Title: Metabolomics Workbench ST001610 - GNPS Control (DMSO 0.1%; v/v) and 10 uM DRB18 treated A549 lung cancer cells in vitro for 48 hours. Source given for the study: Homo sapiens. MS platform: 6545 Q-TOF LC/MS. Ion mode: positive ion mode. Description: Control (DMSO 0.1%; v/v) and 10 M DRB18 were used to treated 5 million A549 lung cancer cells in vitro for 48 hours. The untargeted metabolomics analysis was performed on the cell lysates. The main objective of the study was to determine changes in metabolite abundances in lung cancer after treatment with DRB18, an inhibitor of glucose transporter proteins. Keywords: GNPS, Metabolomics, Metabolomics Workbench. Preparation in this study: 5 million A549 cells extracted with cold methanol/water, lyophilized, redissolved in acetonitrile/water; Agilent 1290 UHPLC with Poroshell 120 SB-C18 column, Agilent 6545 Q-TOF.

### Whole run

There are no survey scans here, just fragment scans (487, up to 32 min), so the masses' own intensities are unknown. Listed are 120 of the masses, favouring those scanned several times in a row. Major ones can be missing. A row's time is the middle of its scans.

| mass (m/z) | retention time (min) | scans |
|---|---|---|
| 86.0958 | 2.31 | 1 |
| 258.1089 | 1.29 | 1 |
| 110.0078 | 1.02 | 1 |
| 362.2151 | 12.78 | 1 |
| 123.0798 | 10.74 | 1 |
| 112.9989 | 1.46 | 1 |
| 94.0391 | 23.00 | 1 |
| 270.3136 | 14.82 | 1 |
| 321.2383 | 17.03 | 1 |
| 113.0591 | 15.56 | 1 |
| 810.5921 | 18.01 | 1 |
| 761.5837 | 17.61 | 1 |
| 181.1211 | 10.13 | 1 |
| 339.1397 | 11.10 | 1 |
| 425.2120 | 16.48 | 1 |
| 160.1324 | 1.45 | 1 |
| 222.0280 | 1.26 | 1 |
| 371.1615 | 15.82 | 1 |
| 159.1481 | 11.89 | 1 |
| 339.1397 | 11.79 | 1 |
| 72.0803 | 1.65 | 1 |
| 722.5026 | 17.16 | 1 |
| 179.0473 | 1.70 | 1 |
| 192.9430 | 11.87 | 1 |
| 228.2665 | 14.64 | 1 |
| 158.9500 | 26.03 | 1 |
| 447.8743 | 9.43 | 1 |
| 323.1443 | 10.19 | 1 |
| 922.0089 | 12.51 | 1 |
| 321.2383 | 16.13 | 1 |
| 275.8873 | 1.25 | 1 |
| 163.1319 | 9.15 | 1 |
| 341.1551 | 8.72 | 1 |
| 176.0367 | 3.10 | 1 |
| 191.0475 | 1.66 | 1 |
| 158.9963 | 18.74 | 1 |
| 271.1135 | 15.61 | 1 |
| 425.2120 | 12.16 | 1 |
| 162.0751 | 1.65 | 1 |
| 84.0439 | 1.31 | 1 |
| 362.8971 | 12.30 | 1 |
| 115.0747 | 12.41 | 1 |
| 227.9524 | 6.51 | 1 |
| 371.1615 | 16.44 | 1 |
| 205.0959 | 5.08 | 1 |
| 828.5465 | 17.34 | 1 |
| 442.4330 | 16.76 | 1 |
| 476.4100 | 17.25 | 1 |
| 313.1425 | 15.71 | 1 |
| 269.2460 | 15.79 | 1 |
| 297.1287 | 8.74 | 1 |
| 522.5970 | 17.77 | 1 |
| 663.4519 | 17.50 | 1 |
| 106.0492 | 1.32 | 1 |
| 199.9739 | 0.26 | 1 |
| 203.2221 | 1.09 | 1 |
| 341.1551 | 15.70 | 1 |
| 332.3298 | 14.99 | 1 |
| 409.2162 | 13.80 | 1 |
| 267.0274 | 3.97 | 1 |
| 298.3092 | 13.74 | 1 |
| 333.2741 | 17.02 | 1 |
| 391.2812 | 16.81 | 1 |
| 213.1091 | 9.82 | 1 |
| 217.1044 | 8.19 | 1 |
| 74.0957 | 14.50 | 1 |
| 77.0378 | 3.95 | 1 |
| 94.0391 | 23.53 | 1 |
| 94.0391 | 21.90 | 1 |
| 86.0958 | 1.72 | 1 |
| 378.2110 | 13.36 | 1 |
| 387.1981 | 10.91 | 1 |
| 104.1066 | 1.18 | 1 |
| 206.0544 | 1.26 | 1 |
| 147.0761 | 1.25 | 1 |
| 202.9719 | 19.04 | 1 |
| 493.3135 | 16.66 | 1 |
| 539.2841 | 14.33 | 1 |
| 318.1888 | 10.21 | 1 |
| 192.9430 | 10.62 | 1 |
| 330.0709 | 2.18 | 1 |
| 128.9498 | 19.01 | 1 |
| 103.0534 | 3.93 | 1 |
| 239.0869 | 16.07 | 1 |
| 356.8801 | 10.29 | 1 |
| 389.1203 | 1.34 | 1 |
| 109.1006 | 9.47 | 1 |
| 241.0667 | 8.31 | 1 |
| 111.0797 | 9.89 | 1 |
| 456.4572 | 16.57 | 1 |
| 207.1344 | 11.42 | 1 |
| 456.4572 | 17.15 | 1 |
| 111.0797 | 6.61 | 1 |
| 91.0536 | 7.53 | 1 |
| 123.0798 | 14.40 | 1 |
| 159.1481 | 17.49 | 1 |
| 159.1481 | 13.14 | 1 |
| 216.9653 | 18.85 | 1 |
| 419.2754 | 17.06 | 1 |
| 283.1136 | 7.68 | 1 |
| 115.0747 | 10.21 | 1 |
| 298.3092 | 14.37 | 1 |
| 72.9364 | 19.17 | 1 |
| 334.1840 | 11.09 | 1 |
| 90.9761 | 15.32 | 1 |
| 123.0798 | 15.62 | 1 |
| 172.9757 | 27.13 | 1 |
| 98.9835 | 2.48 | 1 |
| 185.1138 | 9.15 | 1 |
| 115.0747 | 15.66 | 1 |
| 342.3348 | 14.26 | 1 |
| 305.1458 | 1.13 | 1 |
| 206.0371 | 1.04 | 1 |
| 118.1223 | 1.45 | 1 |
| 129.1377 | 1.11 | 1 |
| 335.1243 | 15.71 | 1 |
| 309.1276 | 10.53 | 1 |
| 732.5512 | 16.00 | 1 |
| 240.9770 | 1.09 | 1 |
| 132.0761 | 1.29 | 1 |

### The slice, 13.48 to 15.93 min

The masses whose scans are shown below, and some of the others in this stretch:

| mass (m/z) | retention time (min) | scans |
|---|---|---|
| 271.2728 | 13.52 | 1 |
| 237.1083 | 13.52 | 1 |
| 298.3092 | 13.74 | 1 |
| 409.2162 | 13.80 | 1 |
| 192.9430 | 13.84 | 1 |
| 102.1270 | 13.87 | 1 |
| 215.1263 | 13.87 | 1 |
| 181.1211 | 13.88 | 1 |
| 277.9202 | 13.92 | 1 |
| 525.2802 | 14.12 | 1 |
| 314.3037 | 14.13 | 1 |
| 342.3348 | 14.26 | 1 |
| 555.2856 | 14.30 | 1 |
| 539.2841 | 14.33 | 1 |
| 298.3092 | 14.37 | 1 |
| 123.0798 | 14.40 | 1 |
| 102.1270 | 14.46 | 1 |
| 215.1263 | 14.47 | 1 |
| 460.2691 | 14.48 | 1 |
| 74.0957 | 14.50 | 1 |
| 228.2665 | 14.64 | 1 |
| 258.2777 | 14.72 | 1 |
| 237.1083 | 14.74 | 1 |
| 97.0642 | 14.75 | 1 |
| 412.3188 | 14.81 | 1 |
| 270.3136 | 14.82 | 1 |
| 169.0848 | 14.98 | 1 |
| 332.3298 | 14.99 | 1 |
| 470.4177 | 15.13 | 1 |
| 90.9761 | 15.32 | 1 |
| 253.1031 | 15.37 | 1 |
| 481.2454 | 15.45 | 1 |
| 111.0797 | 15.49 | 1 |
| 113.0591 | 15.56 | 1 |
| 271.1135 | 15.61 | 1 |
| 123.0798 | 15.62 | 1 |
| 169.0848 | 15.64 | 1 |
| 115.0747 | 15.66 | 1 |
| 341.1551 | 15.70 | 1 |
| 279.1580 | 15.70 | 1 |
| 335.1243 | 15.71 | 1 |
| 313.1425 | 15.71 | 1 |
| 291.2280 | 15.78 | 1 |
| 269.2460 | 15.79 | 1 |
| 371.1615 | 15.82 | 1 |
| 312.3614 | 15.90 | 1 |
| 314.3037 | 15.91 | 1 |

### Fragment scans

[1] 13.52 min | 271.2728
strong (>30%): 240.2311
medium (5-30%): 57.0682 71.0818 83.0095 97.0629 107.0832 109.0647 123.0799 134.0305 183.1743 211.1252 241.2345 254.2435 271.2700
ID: No confident formula. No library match.

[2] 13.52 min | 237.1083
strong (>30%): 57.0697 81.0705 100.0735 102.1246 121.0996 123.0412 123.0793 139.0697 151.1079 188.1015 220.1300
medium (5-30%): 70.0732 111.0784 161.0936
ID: Precursor loses C3H2O3 to 151.1079. Low-mass fragments fit 57.0697 C4H9+. No confident formula. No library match.

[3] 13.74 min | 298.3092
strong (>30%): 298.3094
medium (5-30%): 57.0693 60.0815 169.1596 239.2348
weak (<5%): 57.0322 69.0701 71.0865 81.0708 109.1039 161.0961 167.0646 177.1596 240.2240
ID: Tentative composition C19H40NO+. A better scan would help confirm this.

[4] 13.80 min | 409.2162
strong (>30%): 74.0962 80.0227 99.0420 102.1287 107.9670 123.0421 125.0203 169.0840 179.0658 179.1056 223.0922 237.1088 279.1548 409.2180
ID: Low-mass fragments fit 74.0962 C4H12N+. No confident formula. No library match.

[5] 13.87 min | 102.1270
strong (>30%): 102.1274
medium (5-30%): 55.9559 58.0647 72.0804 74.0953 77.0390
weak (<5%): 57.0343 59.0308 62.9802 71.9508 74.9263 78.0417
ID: Ion C6H16N+, likely [M+H]+ of C6H15N; structure open.

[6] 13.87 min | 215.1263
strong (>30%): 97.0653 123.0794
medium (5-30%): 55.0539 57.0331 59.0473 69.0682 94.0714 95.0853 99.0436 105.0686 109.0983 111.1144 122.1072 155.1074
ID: Precursor loses C6H10O4 to 69.0682. Low-mass fragments fit 95.0853 C7H11+, 57.0331 C3H5O+, 55.0539 C4H7+. No confident formula. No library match.

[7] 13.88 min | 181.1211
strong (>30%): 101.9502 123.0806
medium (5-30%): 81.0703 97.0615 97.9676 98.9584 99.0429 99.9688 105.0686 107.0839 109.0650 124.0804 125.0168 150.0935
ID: Tentative composition C9H18NaO2+. Much of the strong signal is not assigned to this ion.

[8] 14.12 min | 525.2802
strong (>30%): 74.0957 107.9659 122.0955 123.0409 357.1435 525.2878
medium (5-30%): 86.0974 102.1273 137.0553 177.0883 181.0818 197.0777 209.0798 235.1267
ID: Low-mass fragments fit 122.0955 C8H12N+, 102.1273 C6H16N+, 74.0957 C4H12N+. No confident formula. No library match.

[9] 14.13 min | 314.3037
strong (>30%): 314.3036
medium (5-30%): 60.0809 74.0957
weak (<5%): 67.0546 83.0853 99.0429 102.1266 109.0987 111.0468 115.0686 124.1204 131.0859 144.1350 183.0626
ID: Low-mass fragments fit 102.1266 C6H16N+, 83.0853 C6H11+, 74.0957 C4H12N+, 67.0546 C5H7+, 60.0809 C3H10N+. No confident formula. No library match.

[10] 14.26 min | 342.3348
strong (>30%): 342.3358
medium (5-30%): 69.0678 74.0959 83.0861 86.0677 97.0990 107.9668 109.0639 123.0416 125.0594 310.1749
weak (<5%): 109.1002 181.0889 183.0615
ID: Low-mass fragments fit 109.1002 C8H13+, 83.0861 C6H11+, 74.0959 C4H12N+. No confident formula. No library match.

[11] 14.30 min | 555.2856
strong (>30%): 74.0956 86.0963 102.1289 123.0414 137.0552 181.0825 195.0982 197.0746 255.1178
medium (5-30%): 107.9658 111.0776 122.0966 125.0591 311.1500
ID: Low-mass fragments fit 122.0966 C8H12N+, 86.0963 C5H12N+, 74.0956 C4H12N+. No confident formula. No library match.

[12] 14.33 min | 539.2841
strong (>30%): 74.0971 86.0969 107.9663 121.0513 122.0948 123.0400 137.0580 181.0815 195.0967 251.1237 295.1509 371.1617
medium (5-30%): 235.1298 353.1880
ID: Low-mass fragments fit 86.0969 C5H12N+, 74.0971 C4H12N+. No confident formula. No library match.

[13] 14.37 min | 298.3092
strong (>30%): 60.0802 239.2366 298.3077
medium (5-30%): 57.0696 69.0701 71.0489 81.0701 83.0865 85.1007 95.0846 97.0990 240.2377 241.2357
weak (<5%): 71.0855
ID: Ion C19H40NO+, likely [M]+ of C19H40NO; structure open.
Possible structures for C19H40NO [M]+ (probability): CCCCCCCCCCCCC(=O)CCC[N+](C)(C)C (in silico): 0.15; trimethyl(5-oxohexadecyl)azanium, CCCCCCCCCCCC(=O)CCCC[N+](C)(C)C: 0.05; not listed: 0.80
Annotated peaks: 57.0696 = C4H9+; 60.0802 = C3H10N+; 69.0701 = C5H9+; 71.0489 = C4H7O+; 71.0855 = C5H11+; 81.0701 = C6H9+; 85.1007 = C6H13+; 95.0846 = C7H11+; 239.2366 = C16H31O+ (loss of C3H9N); 298.3077 = C19H40NO+ precursor

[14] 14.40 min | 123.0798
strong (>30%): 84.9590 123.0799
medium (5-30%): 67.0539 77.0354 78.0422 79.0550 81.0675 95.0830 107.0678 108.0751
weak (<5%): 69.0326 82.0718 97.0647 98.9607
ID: Low-mass fragments fit 79.0550 C6H7+, 67.0539 C5H7+. No confident formula. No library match.

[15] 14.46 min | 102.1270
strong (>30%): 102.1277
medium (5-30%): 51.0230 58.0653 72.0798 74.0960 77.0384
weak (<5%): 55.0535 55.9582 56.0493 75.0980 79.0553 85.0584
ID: Ion C6H16N+, likely [M+H]+ of C6H15N; structure open.
Possible structures for C6H15N [M+H]+ (probability): Triethylamine, CCN(CC)CC: 0.11; hexylamine, CCCCCCN: 0.11; 1,3-Dimethylbutylamine, CC(C)CC(C)N: 0.05; butan-2-yl-methanidyl-methylazanium, [CH2-][NH+](C)C(C)CC: 0.04; not listed: 0.69
Annotated peaks: 55.0535 = C4H7+; 58.0653 = C3H8N+ (loss of C3H8); 72.0798 = C4H10N+ (loss of C2H6); 74.0960 = C4H12N+ (loss of C2H4); 102.1277 = C6H16N+ precursor

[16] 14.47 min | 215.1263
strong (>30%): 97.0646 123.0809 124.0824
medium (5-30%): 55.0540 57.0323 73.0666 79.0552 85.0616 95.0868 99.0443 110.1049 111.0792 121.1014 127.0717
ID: Low-mass fragments fit 123.0809 C8H11O+, 121.1014 C9H13+, 99.0443 C5H7O2+, 57.0323 C3H5O+, 55.0540 C4H7+. No confident formula. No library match.

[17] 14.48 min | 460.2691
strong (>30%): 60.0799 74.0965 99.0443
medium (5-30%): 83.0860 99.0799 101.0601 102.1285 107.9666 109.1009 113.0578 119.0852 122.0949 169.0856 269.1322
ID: Low-mass fragments fit 119.0852 C9H11+, 109.1009 C8H13+, 102.1285 C6H16N+, 101.0601 C5H9O2+, 99.0443 C5H7O2+, 83.0860 C6H11+, 74.0965 C4H12N+, 60.0799 C3H10N+. No confident formula. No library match.

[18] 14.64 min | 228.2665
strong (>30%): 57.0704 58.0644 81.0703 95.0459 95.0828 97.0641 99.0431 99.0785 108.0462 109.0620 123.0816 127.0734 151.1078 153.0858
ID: Low-mass fragments fit 58.0644 C3H8N+. No confident formula. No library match.

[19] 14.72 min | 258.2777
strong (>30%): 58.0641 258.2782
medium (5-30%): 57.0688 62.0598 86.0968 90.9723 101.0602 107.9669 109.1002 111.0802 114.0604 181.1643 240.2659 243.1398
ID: Precursor loses H2O to 240.2659. Low-mass fragments fit 86.0968 C5H12N+, 62.0598 C2H8NO+, 58.0641 C3H8N+, 57.0688 C4H9+. No confident formula. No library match.

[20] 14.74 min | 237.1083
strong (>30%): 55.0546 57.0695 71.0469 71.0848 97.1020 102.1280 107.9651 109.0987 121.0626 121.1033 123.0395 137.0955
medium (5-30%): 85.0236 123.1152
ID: Low-mass fragments fit 71.0848 C5H11+, 57.0695 C4H9+, 55.0546 C4H7+. No confident formula. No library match.

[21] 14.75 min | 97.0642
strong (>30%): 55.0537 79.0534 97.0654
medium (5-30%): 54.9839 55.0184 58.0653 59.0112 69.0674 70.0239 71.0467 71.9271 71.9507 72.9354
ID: Tentative composition C6H9O+.
Possible structures for C6H8O [M+H]+ (probability): hexa-3,4-dien-2-one, CC=C=CC(C)=O: 0.06; Cyclohex-3-en-1-one, O=C1CC=CCC1: 0.04; 1-(cyclobuten-1-yl)ethanone, CC(=O)C1=CCC1: 0.03; not listed: 0.87
Annotated peaks: 55.0184 = C3H3O+ (loss of C3H6); 55.0537 = C4H7+ (loss of C2H2O); 79.0534 = C6H7+ (loss of H2O); 97.0654 = C6H9O+ precursor

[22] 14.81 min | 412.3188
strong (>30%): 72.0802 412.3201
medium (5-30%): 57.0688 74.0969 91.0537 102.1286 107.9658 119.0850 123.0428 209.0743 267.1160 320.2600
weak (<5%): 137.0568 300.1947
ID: Low-mass fragments fit 119.0850 C9H11+, 91.0537 C7H7+, 74.0969 C4H12N+, 72.0802 C4H10N+, 57.0688 C4H9+. No confident formula. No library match.

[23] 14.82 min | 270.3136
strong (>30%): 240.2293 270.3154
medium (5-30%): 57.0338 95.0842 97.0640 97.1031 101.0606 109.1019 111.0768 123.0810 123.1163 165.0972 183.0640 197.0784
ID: Low-mass fragments fit 57.0338 C3H5O+. No confident formula. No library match.

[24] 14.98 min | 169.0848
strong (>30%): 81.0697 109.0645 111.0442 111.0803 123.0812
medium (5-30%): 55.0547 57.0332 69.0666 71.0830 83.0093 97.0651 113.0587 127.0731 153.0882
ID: Precursor loses C2H2O to 127.0731. Low-mass fragments fit 111.0442 C6H7O2+, 97.0651 C6H9O+, 81.0697 C6H9+, 57.0332 C3H5O+, 55.0547 C4H7+. No confident formula. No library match.

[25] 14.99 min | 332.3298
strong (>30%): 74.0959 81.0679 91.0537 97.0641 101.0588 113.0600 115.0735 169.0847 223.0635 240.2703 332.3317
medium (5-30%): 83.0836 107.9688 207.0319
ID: Low-mass fragments fit 113.0600 C6H9O2+, 91.0537 C7H7+, 74.0959 C4H12N+. No confident formula. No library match.

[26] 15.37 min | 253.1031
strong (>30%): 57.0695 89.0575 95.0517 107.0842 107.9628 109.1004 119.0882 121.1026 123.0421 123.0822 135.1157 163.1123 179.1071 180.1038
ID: Low-mass fragments fit 163.1123 C11H15O+, 109.1004 C8H13+, 57.0695 C4H9+. No confident formula. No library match.

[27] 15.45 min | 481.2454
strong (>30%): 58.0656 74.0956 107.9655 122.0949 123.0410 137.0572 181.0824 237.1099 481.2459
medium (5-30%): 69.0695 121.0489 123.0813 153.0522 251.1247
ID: Low-mass fragments fit 74.0956 C4H12N+, 69.0695 C5H9+, 58.0656 C3H8N+. No confident formula. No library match.

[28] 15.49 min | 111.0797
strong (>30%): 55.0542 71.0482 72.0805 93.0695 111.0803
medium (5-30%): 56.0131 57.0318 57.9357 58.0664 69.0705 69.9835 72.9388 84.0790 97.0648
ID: Precursor loses H2O to 93.0695. Low-mass fragments fit 97.0648 C6H9O+, 93.0695 C7H9+, 69.0705 C5H9+, 55.0542 C4H7+. No confident formula. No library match.

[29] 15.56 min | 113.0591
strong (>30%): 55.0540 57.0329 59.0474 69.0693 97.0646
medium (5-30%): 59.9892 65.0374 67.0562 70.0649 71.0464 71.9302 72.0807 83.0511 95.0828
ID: Possibly a dimer of the ion at 57.0329. Precursor loses CO2 to 69.0693. Low-mass fragments fit 69.0693 C5H9+, 57.0329 C3H5O+, 55.0540 C4H7+. No confident formula. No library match.

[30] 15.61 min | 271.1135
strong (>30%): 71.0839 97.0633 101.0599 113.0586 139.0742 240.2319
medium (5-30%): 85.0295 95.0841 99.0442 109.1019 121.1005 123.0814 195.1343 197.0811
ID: Low-mass fragments fit 121.1005 C9H13+, 109.1019 C8H13+, 101.0599 C5H9O2+, 99.0442 C5H7O2+. No confident formula. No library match.

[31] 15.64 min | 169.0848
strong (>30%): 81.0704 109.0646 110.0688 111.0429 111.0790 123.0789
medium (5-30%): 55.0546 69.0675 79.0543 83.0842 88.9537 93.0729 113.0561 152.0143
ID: Precursor loses CH2O2 to 123.0789, C3H2O3 to 83.0842. Low-mass fragments fit 81.0704 C6H9+, 79.0543 C6H7+, 55.0546 C4H7+. No confident formula. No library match.

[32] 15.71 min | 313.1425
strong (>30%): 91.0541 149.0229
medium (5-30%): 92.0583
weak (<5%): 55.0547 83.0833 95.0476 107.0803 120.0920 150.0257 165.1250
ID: Benzyl butyl phthalate, CCCCOC(=O)c1ccccc1C(=O)OCc1ccccc1 or a close isomer (C19H20O4, [M+H]+).
Annotated peaks: 91.0541 = C7H7+; 149.0229 = C8H5O3+ (loss of C11H16O)

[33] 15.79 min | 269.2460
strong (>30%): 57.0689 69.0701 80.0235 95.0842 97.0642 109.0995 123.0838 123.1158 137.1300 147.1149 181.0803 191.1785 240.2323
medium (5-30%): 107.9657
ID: Low-mass fragments fit 123.1158 C9H15+, 69.0701 C5H9+, 57.0689 C4H9+. No confident formula. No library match.

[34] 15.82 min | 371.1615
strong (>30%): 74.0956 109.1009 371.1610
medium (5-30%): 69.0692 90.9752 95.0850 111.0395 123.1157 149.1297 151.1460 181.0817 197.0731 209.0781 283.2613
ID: Low-mass fragments fit 123.1157 C9H15+, 109.1009 C8H13+, 95.0850 C7H11+, 74.0956 C4H12N+, 69.0692 C5H9+. No confident formula. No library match.

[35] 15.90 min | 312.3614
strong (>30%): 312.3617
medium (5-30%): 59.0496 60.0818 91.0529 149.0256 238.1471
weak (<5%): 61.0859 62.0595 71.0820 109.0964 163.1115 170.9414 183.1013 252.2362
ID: Low-mass fragments fit 62.0595 C2H8NO+, 59.0496 C3H7O+. No confident formula. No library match.

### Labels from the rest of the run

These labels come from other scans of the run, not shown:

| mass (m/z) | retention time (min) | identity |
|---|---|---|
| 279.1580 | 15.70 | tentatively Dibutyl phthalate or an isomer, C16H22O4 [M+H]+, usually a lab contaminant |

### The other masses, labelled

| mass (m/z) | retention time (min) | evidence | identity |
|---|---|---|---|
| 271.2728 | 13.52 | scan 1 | no label |
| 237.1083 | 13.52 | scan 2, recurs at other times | no label (perhaps background, or a peak's tail) |
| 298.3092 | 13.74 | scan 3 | tentatively C19H40NO+ |
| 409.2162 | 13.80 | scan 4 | no label |
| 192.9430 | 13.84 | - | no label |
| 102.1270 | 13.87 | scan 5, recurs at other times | probably C6H15N [M+H]+ (perhaps background, or a peak's tail) |
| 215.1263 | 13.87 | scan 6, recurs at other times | no label (perhaps background, or a peak's tail) |
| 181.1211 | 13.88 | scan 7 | tentatively C9H18NaO2+ (the spectrum may be mixed) |
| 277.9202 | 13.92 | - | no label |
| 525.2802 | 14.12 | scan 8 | no label |
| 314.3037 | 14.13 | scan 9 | no label |
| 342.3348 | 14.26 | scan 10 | no label |
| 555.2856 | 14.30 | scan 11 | no label |
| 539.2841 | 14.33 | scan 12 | no label |
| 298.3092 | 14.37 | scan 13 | probably C19H40NO [M]+ |
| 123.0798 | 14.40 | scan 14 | no label |
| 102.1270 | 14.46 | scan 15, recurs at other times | probably C6H15N [M+H]+ (perhaps background, or a peak's tail) |
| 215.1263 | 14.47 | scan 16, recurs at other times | no label (perhaps background, or a peak's tail) |
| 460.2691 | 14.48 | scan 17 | no label |
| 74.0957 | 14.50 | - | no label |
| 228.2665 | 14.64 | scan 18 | no label |
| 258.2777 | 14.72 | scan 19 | no label |
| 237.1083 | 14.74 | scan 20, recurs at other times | no label (perhaps background, or a peak's tail) |
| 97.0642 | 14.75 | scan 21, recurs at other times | tentatively C6H9O+ (perhaps background, or a peak's tail) |
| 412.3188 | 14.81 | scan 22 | no label |
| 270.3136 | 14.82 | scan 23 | no label |
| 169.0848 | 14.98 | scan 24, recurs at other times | no label (perhaps background, or a peak's tail) |
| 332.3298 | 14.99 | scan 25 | no label |
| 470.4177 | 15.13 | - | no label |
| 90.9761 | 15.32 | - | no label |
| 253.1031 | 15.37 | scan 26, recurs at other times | no label (perhaps background, or a peak's tail) |
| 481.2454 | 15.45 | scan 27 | no label |
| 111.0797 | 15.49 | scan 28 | no label |
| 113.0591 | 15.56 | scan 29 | no label |
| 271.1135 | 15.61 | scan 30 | no label |
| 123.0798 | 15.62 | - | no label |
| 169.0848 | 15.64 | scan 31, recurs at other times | no label (perhaps background, or a peak's tail) |
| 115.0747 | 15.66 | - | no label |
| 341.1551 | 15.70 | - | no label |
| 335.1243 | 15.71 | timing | probably [M+Na]+ of the molecule that gives 313.1425 (Benzyl butyl phthalate or an isomer), usually a lab contaminant |
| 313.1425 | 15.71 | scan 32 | Benzyl butyl phthalate or an isomer, C19H20O4 [M+H]+, usually a lab contaminant |
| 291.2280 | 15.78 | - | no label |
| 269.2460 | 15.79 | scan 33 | no label |
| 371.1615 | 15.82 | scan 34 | no label |
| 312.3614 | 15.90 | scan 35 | no label |
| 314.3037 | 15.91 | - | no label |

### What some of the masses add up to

- At 15.71 min, 2 masses probably come from one molecule, Benzyl butyl phthalate or an isomer (C19H20O4), usually a lab contaminant: 313.1425 [M+H]+ and 335.1243 [M+Na]+.